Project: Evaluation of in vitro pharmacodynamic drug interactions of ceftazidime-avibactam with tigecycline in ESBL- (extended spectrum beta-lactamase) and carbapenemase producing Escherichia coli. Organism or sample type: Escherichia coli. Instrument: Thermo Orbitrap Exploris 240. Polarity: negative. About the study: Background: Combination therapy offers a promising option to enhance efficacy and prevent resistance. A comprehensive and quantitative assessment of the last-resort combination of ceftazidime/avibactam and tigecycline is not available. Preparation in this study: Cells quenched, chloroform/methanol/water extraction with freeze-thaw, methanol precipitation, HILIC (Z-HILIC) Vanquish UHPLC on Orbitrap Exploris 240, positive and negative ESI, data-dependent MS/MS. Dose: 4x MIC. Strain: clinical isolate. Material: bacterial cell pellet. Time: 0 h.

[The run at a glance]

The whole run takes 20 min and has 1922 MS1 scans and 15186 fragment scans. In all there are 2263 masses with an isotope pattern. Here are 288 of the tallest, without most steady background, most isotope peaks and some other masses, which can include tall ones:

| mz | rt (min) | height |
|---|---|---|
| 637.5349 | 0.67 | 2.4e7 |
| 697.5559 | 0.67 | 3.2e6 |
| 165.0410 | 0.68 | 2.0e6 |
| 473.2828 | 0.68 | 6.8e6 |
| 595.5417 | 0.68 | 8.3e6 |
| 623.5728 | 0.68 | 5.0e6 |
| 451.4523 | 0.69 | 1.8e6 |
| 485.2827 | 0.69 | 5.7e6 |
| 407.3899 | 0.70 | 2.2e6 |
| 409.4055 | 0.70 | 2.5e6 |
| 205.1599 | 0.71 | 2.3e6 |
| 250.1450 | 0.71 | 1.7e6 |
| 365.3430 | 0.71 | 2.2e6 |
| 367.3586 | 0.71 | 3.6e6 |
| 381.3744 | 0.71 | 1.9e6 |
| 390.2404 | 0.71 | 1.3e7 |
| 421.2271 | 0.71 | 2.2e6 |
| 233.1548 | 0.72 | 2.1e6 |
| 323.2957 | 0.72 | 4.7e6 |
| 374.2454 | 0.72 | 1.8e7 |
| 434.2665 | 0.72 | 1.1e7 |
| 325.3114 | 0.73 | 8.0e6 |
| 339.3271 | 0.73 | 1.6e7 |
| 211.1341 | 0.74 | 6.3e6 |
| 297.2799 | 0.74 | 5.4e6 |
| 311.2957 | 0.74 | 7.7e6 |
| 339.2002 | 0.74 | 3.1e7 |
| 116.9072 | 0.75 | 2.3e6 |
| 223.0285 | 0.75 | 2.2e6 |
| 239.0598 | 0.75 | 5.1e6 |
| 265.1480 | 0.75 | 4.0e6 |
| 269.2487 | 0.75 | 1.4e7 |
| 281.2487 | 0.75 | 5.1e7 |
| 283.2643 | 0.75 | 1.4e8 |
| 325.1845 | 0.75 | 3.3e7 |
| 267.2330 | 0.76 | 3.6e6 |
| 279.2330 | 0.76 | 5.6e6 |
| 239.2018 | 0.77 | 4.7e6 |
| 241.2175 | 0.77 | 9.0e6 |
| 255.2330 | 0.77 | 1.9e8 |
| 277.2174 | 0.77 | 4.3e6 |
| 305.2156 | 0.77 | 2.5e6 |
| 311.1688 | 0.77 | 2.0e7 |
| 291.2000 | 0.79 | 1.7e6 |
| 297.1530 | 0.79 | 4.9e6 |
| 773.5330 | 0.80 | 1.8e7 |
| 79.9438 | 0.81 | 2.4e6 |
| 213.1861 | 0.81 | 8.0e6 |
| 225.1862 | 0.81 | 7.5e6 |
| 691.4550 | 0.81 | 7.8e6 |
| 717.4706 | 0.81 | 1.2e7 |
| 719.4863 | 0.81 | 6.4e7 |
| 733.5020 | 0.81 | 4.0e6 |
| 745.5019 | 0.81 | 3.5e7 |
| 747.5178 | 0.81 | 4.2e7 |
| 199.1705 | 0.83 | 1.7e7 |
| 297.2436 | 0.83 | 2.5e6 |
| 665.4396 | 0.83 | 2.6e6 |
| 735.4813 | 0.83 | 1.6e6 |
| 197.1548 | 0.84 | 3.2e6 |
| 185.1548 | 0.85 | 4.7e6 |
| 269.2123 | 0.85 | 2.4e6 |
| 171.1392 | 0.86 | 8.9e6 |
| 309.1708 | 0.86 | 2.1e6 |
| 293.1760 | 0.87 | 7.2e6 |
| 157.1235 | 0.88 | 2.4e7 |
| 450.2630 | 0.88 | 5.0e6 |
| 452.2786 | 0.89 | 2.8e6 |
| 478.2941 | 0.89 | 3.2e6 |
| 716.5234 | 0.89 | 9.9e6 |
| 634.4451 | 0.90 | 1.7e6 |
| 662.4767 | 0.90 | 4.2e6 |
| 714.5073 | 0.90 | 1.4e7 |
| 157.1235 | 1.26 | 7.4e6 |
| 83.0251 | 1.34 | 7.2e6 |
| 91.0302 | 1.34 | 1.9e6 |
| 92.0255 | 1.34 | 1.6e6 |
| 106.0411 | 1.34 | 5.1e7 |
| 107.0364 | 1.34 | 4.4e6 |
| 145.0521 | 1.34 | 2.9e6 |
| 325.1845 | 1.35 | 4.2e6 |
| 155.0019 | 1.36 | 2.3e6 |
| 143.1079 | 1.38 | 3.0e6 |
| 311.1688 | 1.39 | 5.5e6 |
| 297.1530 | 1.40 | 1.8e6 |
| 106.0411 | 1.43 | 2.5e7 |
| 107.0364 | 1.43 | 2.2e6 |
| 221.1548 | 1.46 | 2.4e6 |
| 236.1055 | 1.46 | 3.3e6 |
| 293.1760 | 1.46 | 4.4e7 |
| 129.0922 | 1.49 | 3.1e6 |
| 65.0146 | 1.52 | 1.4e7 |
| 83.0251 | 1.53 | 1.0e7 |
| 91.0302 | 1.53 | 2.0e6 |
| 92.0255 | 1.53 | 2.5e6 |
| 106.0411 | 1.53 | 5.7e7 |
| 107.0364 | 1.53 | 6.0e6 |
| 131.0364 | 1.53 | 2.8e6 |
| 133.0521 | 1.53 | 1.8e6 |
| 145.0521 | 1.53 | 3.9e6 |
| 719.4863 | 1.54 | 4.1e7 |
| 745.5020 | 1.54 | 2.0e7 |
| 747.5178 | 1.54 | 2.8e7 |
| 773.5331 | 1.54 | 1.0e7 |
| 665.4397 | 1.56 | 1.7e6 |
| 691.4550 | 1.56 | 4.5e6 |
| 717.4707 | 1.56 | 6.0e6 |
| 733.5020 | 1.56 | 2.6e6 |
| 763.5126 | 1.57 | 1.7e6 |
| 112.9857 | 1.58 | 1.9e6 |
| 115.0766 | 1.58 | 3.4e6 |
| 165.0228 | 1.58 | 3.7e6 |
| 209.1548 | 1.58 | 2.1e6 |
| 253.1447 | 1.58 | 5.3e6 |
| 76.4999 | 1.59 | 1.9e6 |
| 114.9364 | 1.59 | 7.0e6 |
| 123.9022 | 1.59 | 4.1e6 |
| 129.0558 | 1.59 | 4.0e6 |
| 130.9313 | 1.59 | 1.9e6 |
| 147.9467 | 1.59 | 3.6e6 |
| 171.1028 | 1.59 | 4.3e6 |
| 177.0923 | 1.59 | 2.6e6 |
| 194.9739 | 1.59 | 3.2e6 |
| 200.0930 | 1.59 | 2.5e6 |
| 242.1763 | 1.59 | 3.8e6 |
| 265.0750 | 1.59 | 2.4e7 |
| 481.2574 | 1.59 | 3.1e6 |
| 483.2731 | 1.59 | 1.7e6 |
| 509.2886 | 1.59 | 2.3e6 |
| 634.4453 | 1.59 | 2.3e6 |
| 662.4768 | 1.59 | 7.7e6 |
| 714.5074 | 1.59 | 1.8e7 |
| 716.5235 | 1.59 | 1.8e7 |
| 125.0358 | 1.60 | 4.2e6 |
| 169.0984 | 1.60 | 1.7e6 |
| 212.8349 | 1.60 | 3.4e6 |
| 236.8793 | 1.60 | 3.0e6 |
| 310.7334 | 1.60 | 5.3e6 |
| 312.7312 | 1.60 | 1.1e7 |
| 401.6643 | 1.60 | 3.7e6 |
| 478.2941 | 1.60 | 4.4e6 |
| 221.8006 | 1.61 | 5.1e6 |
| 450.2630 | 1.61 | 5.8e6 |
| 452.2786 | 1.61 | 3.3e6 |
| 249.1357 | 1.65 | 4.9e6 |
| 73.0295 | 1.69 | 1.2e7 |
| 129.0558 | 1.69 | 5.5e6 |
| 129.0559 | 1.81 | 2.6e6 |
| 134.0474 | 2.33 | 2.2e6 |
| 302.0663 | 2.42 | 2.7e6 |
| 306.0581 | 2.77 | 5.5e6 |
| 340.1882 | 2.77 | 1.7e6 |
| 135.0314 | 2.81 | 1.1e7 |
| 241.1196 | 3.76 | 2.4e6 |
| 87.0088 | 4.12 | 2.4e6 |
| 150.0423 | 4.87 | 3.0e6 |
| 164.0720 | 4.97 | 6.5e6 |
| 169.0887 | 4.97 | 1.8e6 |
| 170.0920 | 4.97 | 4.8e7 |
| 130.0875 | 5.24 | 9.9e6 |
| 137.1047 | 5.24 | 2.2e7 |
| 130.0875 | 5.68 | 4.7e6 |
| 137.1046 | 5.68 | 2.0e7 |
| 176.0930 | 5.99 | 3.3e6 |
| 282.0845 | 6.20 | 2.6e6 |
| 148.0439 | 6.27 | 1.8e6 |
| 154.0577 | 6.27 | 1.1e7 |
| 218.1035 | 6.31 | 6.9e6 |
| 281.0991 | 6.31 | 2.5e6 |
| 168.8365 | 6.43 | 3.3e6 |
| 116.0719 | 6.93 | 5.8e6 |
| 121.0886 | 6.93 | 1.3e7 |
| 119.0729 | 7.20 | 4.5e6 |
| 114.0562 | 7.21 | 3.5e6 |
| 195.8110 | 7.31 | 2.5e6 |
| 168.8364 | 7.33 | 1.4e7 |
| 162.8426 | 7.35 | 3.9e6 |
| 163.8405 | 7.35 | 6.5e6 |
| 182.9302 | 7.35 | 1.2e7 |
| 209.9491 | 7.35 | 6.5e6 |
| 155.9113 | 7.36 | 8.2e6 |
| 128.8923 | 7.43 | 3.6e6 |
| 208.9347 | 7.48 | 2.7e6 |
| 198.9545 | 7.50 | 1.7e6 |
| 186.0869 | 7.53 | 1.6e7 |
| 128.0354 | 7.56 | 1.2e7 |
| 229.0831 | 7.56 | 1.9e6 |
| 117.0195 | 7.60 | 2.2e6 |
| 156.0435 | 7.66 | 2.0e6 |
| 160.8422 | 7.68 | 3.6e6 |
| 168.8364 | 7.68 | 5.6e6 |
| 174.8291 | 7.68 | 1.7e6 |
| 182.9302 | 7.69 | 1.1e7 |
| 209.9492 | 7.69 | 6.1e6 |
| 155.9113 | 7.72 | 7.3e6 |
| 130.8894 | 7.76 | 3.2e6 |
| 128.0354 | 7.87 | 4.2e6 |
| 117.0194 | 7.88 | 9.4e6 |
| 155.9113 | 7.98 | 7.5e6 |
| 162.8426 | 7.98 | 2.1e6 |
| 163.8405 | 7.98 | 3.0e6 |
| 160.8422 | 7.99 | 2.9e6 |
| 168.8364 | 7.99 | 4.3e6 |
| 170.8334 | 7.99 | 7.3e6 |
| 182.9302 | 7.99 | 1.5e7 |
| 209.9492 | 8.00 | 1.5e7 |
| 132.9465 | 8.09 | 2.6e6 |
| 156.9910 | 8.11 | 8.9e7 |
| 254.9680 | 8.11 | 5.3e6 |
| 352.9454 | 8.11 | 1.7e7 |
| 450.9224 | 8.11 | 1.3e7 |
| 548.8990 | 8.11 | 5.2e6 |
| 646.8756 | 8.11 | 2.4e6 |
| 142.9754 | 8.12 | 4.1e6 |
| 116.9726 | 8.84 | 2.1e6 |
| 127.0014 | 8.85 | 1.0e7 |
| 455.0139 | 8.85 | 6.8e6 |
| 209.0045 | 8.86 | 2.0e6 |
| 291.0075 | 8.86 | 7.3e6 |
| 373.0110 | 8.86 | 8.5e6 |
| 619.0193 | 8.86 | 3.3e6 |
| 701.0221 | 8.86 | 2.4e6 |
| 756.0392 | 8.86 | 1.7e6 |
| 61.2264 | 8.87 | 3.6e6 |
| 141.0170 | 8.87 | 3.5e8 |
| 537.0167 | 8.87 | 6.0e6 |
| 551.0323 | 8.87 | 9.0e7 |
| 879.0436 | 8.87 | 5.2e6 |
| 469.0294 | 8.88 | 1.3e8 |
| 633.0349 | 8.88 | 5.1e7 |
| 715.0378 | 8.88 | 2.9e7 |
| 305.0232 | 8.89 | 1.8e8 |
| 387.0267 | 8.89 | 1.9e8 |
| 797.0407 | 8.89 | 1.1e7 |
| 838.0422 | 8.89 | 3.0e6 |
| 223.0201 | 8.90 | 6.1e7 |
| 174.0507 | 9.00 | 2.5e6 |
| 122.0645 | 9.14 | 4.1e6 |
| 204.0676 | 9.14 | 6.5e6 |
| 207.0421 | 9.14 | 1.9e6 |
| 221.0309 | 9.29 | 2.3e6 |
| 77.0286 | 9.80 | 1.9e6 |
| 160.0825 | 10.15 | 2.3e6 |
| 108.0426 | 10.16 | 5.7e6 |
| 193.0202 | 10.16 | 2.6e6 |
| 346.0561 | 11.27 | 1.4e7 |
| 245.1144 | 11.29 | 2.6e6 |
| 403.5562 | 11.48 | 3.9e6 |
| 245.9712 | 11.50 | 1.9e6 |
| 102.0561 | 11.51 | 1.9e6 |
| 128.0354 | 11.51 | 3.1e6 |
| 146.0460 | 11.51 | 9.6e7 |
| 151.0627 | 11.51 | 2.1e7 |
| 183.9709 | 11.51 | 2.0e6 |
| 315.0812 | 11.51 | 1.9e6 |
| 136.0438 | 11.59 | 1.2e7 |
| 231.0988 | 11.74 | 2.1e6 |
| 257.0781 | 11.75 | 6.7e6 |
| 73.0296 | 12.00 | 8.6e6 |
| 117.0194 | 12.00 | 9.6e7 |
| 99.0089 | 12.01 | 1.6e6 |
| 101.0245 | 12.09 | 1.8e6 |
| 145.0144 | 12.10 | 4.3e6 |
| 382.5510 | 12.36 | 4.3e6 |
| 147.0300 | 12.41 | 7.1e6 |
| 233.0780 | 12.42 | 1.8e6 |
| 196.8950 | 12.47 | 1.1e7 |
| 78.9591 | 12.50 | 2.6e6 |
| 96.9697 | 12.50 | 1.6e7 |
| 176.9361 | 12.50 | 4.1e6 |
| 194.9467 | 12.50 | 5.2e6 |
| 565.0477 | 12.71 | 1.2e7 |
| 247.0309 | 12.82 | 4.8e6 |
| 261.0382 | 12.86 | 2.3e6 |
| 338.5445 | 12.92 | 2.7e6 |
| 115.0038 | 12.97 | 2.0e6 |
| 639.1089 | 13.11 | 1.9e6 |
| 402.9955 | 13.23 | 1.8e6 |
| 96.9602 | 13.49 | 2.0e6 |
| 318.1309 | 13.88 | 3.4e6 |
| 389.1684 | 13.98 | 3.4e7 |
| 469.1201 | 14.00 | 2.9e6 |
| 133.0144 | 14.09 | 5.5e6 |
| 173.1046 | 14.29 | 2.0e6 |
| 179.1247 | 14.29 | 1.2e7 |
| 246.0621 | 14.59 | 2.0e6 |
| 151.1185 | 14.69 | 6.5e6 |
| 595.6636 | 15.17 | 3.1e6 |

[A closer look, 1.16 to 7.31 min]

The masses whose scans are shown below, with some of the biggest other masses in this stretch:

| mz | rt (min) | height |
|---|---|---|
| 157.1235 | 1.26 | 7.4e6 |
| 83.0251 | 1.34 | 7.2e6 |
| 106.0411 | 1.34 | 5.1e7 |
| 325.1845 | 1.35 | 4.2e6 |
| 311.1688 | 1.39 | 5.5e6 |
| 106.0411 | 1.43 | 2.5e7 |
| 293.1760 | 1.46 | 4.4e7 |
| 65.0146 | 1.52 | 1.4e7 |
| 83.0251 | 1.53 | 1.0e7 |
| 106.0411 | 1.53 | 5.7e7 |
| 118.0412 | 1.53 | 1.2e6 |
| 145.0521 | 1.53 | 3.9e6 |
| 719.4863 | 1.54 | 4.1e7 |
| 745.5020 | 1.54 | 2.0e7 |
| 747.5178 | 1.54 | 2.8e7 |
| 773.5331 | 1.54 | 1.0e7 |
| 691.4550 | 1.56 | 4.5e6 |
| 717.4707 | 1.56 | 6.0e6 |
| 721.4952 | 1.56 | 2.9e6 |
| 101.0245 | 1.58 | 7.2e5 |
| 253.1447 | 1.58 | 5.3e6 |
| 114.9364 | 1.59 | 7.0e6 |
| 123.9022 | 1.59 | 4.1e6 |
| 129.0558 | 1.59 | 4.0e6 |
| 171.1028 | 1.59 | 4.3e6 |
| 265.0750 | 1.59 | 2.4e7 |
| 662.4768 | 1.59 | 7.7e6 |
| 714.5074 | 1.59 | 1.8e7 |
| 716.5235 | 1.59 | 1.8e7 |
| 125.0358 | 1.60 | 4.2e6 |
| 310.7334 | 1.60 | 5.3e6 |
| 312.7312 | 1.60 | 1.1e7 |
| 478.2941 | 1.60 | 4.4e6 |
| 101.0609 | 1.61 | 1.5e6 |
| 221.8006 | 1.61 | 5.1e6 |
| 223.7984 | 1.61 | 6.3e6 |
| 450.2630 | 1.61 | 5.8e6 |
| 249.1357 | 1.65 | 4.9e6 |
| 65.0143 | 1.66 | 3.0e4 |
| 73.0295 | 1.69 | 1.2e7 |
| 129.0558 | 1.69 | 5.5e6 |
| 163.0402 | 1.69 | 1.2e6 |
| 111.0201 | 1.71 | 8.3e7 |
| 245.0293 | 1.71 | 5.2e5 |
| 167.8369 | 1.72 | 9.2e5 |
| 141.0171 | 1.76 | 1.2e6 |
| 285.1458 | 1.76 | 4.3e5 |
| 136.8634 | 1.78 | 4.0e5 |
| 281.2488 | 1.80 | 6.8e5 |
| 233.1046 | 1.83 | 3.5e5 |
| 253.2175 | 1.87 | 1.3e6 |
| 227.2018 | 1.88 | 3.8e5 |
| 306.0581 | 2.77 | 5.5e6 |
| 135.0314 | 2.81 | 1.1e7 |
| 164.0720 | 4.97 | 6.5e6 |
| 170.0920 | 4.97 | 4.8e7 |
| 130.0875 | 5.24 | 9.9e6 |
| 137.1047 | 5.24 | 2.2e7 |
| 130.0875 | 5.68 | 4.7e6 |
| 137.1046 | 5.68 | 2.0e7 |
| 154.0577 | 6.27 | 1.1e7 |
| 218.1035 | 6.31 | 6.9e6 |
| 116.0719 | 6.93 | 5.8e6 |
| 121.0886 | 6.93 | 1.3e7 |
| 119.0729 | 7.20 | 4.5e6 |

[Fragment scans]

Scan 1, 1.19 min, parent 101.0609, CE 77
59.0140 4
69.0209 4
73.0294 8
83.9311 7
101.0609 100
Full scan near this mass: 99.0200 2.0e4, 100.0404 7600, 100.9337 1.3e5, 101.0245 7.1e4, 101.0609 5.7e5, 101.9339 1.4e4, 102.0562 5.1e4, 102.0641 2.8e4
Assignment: C5H9O2-; most likely C5H10O2 as [M-H]-. No structure assigned. Confidence 0.80.
Peaks:
- 101.0609 C5H9O2- precursor
- 73.0294 C3H5O2- loss of C2H4
- 59.0140 C2H3O2- loss of C3H6
Ranked candidates for C5H10O2 [M-H]-:
- 2-methylcyclobutane-1,1-diol, CC1CCC1(O)O: 0.37
- Pivalic acid, CC(C)(C)C(=O)O: 0.25
- Ethyl propionate, CCOC(=O)CC: 0.07
- something else: 0.31

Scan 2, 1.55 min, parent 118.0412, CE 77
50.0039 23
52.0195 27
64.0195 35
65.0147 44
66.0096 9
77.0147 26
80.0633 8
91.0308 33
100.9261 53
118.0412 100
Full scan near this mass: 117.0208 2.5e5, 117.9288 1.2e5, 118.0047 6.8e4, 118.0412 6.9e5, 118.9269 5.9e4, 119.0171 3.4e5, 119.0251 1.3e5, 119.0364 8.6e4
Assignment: C6H4N3-; most likely C6H5N3 as [M-H]-. No structure assigned. Confidence 0.97.
Peaks:
- 118.0412 C6H4N3- precursor
- 91.0308 C5H3N2- loss of HCN
- 77.0147 C4HN2- loss of C2H3N
- 65.0147 C3HN2- loss of C3H3N
- 64.0195 C4H2N- loss of C2H2N2
- 52.0195 C3H2N- loss of C3H2N2
- 50.0039 C3N- loss of C3H4N2
Ranked candidates for C6H5N3 [M-H]-:
- 5H-pyrrolo[2,3-b]pyrazine, c1cnc2[nH]ccc2n1: 0.07
- propane-1,1,3-tricarbonitrile, N#CCCC(C#N)C#N: 0.05
- Pyrazolopyrimidine, c1cnc2ccnn2c1: 0.03
- something else: 0.85

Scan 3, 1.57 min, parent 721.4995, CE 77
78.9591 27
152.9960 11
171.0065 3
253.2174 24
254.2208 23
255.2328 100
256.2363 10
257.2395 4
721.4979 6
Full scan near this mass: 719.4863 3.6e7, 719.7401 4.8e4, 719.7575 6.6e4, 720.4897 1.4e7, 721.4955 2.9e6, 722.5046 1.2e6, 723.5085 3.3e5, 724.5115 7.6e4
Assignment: Tentative composition C38H74O10P-.
Peaks:
- 721.4979 C38H74O10P- precursor
- 255.2328 C16H31O2-
- 253.2174 C16H29O2-
- 152.9960 C3H6O5P-
- 78.9591 O3P-

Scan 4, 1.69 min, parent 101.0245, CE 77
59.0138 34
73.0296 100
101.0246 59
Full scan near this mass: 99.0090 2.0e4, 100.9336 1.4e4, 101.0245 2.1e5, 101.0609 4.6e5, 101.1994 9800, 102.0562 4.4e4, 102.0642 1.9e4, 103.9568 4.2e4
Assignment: C4H5O3-; most likely C4H6O3 as [M-H]-. No structure assigned. Confidence 0.99.
Peaks:
- 101.0246 C4H5O3- precursor
- 73.0296 C3H5O2- loss of CO
- 59.0138 C2H3O2- loss of C2H2O

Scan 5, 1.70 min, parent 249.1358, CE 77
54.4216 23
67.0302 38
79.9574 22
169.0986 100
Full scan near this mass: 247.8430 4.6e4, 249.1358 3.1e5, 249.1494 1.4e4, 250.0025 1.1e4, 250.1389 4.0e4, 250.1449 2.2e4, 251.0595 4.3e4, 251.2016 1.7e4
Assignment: Tentatively Cyclo(histidyl-leucyl), CC(C)CC1NC(=O)C(Cc2cnc[nH]2)NC1=O or a related isomer (C12H18N4O2, [M-H]-). Confidence 0.51.
Peaks:
- 169.0986 C8H13N2O2- loss of C4H4N2
- 67.0302 C3H3N2- loss of C9H14N2O2
Ranked candidates for C12H18N4O2 [M-H]-:
- Cyclo(histidyl-leucyl), CC(C)CC1NC(=O)C(Cc2cnc[nH]2)NC1=O: 0.28
- 3-tert-butyl-6-(1H-imidazol-5-ylmethyl)piperazine-2,5-dione, CC(C)(C)C1NC(=O)C(Cc2cnc[nH]2)NC1=O: 0.08
- 3-butyl-6-(1H-imidazol-5-ylmethyl)piperazine-2,5-dione, CCCCC1NC(=O)C(Cc2cnc[nH]2)NC1=O: 0.04
- something else: 0.60

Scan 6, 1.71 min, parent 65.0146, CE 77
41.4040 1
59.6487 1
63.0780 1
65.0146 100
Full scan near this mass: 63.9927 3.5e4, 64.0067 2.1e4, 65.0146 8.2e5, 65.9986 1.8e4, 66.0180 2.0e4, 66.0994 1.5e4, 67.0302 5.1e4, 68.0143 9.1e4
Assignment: Ion formula C3HN2-; adduct and structure open. A better scan would help confirm this.

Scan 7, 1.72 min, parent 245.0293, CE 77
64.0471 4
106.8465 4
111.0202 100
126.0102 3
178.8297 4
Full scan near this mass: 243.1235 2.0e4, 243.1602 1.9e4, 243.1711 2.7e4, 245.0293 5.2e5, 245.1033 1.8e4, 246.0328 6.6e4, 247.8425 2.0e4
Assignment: C8H4F3N4O2-; most likely C6H4N4 as [M+CF3COO]-. No structure assigned. Another ion of the same compound would help confirm this. Confidence 0.73.
Peaks:
- 111.0202 C4H3N2O2- loss of C4HF3N2

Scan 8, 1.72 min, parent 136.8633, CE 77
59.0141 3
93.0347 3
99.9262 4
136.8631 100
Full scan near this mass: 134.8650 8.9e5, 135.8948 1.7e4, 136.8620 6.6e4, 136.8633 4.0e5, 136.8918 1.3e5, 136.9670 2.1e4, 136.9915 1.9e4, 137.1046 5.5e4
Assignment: Reads as inorganic or metal-containing ion. A better scan would help confirm this. Confidence 0.78.

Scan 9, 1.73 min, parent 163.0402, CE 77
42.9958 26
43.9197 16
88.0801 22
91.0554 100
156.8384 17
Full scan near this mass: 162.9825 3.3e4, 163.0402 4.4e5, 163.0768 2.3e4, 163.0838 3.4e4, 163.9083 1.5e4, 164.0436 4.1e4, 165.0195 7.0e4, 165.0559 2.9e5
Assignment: C9H7O3-; most likely C9H8O3 as [M-H]-. No structure assigned. Confidence 0.83.
Peaks:
- 91.0554 C7H7- loss of C2O3
Ranked candidates for C9H8O3 [M-H]-:
- Phenylpyruvic acid, O=C(O)C(=O)Cc1ccccc1: 0.16
- 4-oxatricyclo[5.2.1.02,6]dec-1-ene-3,5-dione, O=C1OC(=O)C2C1=C1CCC2C1: 0.07
- something else: 0.77

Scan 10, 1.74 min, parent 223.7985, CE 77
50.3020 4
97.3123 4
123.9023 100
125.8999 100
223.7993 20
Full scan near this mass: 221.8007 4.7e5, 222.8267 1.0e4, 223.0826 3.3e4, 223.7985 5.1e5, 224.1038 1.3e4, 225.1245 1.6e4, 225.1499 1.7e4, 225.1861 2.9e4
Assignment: Reads as inorganic or metal-containing ion. A better scan would help confirm this. Confidence 0.78.

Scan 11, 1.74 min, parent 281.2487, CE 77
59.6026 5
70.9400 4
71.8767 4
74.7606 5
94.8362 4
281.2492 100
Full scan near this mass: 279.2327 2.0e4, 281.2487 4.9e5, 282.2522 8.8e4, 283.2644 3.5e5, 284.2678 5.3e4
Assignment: Ion formula C18H33O2-; adduct and structure open. A better scan would help confirm this.

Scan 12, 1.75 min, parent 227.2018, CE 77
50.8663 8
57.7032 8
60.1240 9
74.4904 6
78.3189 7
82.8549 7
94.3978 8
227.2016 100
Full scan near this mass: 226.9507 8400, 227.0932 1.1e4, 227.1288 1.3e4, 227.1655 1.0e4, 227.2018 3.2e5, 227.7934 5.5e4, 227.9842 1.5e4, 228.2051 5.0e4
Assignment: Tentative composition C14H27O2-. A better scan would help confirm this.

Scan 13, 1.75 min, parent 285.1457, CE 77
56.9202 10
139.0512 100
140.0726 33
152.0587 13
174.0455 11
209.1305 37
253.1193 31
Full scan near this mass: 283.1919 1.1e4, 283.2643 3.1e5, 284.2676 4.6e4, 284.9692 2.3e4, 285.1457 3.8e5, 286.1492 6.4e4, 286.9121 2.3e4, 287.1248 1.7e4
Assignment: C13H21N2O5-; most likely C13H22N2O5 as [M-H]-. No structure assigned. Confidence 1.00.
Peaks:
- 253.1193 C12H17N2O4- loss of CH4O
- 209.1305 C11H17N2O2- loss of C2H4O3
- 152.0587 C7H8N2O2-•
- 140.0726 C7H10NO2- loss of C6H11NO3
- 139.0512 C6H7N2O2- loss of C7H14O3

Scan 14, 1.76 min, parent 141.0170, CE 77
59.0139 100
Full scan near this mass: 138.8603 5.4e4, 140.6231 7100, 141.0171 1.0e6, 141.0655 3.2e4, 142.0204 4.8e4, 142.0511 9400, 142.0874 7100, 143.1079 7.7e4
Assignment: Ion formula C4H6NaO4-; adduct and structure open. Another ion of the same compound would help confirm this. Confidence 0.90.
Peaks:
- 59.0139 C2H3O2- loss of C2H3NaO2

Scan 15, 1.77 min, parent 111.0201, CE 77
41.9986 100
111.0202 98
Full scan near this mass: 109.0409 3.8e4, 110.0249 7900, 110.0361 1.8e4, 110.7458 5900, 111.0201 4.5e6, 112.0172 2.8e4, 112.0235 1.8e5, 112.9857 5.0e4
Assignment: Ion formula C4H3N2O2-; adduct and structure open. A better scan would help confirm this. Confidence 0.98.
Peaks:
- 111.0202 C4H3N2O2- precursor
- 41.9986 CNO- loss of C3H3NO

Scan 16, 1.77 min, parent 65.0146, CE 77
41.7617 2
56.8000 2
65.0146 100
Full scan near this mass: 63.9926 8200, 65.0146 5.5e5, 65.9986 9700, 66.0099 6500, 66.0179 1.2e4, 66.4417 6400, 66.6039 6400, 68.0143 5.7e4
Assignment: Ion formula C3HN2-; adduct and structure open. A better scan would help confirm this.

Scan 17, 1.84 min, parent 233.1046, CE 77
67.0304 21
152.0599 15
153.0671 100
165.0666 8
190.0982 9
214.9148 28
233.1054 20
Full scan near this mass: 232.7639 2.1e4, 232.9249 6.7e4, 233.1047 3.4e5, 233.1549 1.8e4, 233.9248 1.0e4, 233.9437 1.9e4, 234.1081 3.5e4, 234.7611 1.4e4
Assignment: [M-H]- of C11H14N4O2. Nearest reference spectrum Cyclo(his-pro), O=C1NC(Cc2cnc[nH]2)C(=O)N2CCCC12; the fit is partial, so an isomer is as likely.
Peaks:
- 233.1054 C11H13N4O2- precursor
- 190.0982 C10H12N3O- loss of HNCO
- 165.0666 C8H9N2O2- loss of C3H4N2
- 153.0671 C7H9N2O2- loss of C4H4N2
- 152.0599 C7H8N2O2-•
- 67.0304 C3H3N2- loss of C8H10N2O2

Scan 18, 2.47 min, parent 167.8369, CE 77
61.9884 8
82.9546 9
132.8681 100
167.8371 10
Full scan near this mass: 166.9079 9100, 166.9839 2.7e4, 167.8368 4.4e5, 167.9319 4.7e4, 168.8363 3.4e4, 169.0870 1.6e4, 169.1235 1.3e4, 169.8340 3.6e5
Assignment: Reads as inorganic or metal-containing ion. Confidence 0.80.

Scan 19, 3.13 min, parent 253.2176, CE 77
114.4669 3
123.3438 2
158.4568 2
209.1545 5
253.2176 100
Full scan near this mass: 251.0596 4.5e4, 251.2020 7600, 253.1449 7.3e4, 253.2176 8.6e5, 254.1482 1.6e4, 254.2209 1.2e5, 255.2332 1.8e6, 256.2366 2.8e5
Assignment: Ion formula C16H29O2-; adduct and structure open. A better scan would help confirm this.

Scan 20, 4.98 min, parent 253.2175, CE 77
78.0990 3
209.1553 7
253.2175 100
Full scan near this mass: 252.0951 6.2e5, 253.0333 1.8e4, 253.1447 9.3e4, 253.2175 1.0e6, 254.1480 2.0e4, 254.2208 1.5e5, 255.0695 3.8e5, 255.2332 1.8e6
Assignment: C16H29O2-; most likely C16H30O2 as [M-H]-. No structure assigned. A better scan would help confirm this. Confidence 0.73.
Peaks:
- 253.2175 C16H29O2- precursor
- 209.1553 C13H21O2- loss of C3H8

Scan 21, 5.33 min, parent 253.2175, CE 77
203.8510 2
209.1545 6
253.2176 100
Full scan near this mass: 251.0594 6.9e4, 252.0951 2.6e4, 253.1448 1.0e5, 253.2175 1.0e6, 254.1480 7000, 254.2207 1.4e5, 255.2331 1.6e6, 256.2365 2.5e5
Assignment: C16H29O2-; most likely C16H30O2 as [M-H]-. No structure assigned. A better scan would help confirm this. Confidence 0.73.
Peaks:
- 253.2176 C16H29O2- precursor
- 209.1545 C13H21O2- loss of C3H8

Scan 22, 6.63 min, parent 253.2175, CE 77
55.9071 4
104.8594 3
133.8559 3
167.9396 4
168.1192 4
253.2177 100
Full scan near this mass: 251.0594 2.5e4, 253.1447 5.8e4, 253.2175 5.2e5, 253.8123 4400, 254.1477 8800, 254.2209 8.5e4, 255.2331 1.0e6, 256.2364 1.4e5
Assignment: Ion formula C16H29O2-; adduct and structure open.

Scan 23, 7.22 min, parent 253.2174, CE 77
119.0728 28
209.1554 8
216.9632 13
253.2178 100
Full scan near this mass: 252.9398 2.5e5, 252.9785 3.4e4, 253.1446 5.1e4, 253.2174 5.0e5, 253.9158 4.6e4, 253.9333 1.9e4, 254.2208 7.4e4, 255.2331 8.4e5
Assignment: Tentative composition C16H29O2-.

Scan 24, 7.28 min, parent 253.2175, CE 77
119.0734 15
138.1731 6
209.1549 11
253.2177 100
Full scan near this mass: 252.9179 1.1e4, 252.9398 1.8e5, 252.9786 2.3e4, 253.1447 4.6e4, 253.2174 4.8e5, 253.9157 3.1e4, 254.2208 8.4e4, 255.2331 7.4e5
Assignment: C16H29O2-; most likely C16H30O2 as [M-H]-. No structure assigned.

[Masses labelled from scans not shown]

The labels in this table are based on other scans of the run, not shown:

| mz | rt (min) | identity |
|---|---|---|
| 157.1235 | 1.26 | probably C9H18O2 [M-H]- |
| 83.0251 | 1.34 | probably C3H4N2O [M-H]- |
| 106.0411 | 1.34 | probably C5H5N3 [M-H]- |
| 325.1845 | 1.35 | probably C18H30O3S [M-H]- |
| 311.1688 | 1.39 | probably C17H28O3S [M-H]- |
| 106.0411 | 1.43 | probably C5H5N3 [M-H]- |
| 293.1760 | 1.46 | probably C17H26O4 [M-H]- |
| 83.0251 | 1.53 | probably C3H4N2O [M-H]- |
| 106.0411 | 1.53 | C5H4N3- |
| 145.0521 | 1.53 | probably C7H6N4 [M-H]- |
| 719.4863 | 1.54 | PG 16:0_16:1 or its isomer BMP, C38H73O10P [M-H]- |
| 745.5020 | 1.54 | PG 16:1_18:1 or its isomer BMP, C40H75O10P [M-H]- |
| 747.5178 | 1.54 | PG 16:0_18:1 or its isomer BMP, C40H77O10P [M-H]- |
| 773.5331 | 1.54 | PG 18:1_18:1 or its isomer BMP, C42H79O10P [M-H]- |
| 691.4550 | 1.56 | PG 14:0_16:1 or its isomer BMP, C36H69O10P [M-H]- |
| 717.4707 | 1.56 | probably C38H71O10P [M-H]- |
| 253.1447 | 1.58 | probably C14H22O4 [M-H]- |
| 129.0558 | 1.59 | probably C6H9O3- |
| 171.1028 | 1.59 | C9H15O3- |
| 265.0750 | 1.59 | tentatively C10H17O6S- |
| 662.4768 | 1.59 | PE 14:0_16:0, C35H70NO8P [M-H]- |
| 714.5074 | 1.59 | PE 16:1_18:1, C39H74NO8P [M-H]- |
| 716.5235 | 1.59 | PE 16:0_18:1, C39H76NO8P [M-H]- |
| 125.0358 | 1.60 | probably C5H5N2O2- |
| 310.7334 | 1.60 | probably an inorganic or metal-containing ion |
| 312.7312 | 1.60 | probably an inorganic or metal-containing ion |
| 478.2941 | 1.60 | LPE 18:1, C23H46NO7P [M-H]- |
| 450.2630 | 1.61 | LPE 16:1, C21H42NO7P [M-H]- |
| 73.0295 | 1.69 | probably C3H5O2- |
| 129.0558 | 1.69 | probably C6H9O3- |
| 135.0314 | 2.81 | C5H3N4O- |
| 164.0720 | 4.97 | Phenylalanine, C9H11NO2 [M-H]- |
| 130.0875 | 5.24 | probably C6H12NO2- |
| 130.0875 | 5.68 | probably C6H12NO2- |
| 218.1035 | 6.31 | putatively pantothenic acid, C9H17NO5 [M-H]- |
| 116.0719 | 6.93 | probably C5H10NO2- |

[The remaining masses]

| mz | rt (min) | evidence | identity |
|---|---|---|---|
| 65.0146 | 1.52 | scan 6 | probably C3HN2- |
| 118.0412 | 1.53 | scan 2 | probably C6H5N3 [M-H]- |
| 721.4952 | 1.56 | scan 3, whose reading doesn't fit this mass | no label |
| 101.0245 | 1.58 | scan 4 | probably C4H6O3 [M-H]- |
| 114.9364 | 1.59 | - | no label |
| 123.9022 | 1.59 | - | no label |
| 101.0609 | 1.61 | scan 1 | probably C5H10O2 [M-H]- |
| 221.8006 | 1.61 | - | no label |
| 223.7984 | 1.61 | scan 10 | probably an inorganic or metal-containing ion |
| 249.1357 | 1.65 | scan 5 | tentatively Cyclo(histidyl-leucyl) or an isomer, C12H18N4O2 [M-H]- |
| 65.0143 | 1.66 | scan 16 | probably C3HN2- |
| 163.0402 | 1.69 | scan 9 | probably C9H8O3 [M-H]- |
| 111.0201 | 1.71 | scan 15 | probably C4H3N2O2- |
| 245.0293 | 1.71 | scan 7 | probably C6H4N4 [M+CF3COO]- |
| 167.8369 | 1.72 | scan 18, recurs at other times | probably an inorganic or metal-containing ion (perhaps background, or a peak's tail) |
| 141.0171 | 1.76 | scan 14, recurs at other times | probably C4H6NaO4- (perhaps background, or a peak's tail) |
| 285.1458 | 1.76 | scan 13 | probably C13H22N2O5 [M-H]- |
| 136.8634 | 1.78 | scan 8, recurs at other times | probably an inorganic or metal-containing ion (perhaps background, or a peak's tail) |
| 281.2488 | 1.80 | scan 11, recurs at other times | probably C18H33O2- (perhaps background, or a peak's tail) |
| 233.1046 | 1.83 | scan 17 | tentatively Cyclo(his-pro) or an isomer, C11H14N4O2 [M-H]- |
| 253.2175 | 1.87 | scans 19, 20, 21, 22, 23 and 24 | probably C16H30O2 [M-H]- |
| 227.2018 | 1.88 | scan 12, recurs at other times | tentatively C14H27O2- (perhaps background, or a peak's tail) |
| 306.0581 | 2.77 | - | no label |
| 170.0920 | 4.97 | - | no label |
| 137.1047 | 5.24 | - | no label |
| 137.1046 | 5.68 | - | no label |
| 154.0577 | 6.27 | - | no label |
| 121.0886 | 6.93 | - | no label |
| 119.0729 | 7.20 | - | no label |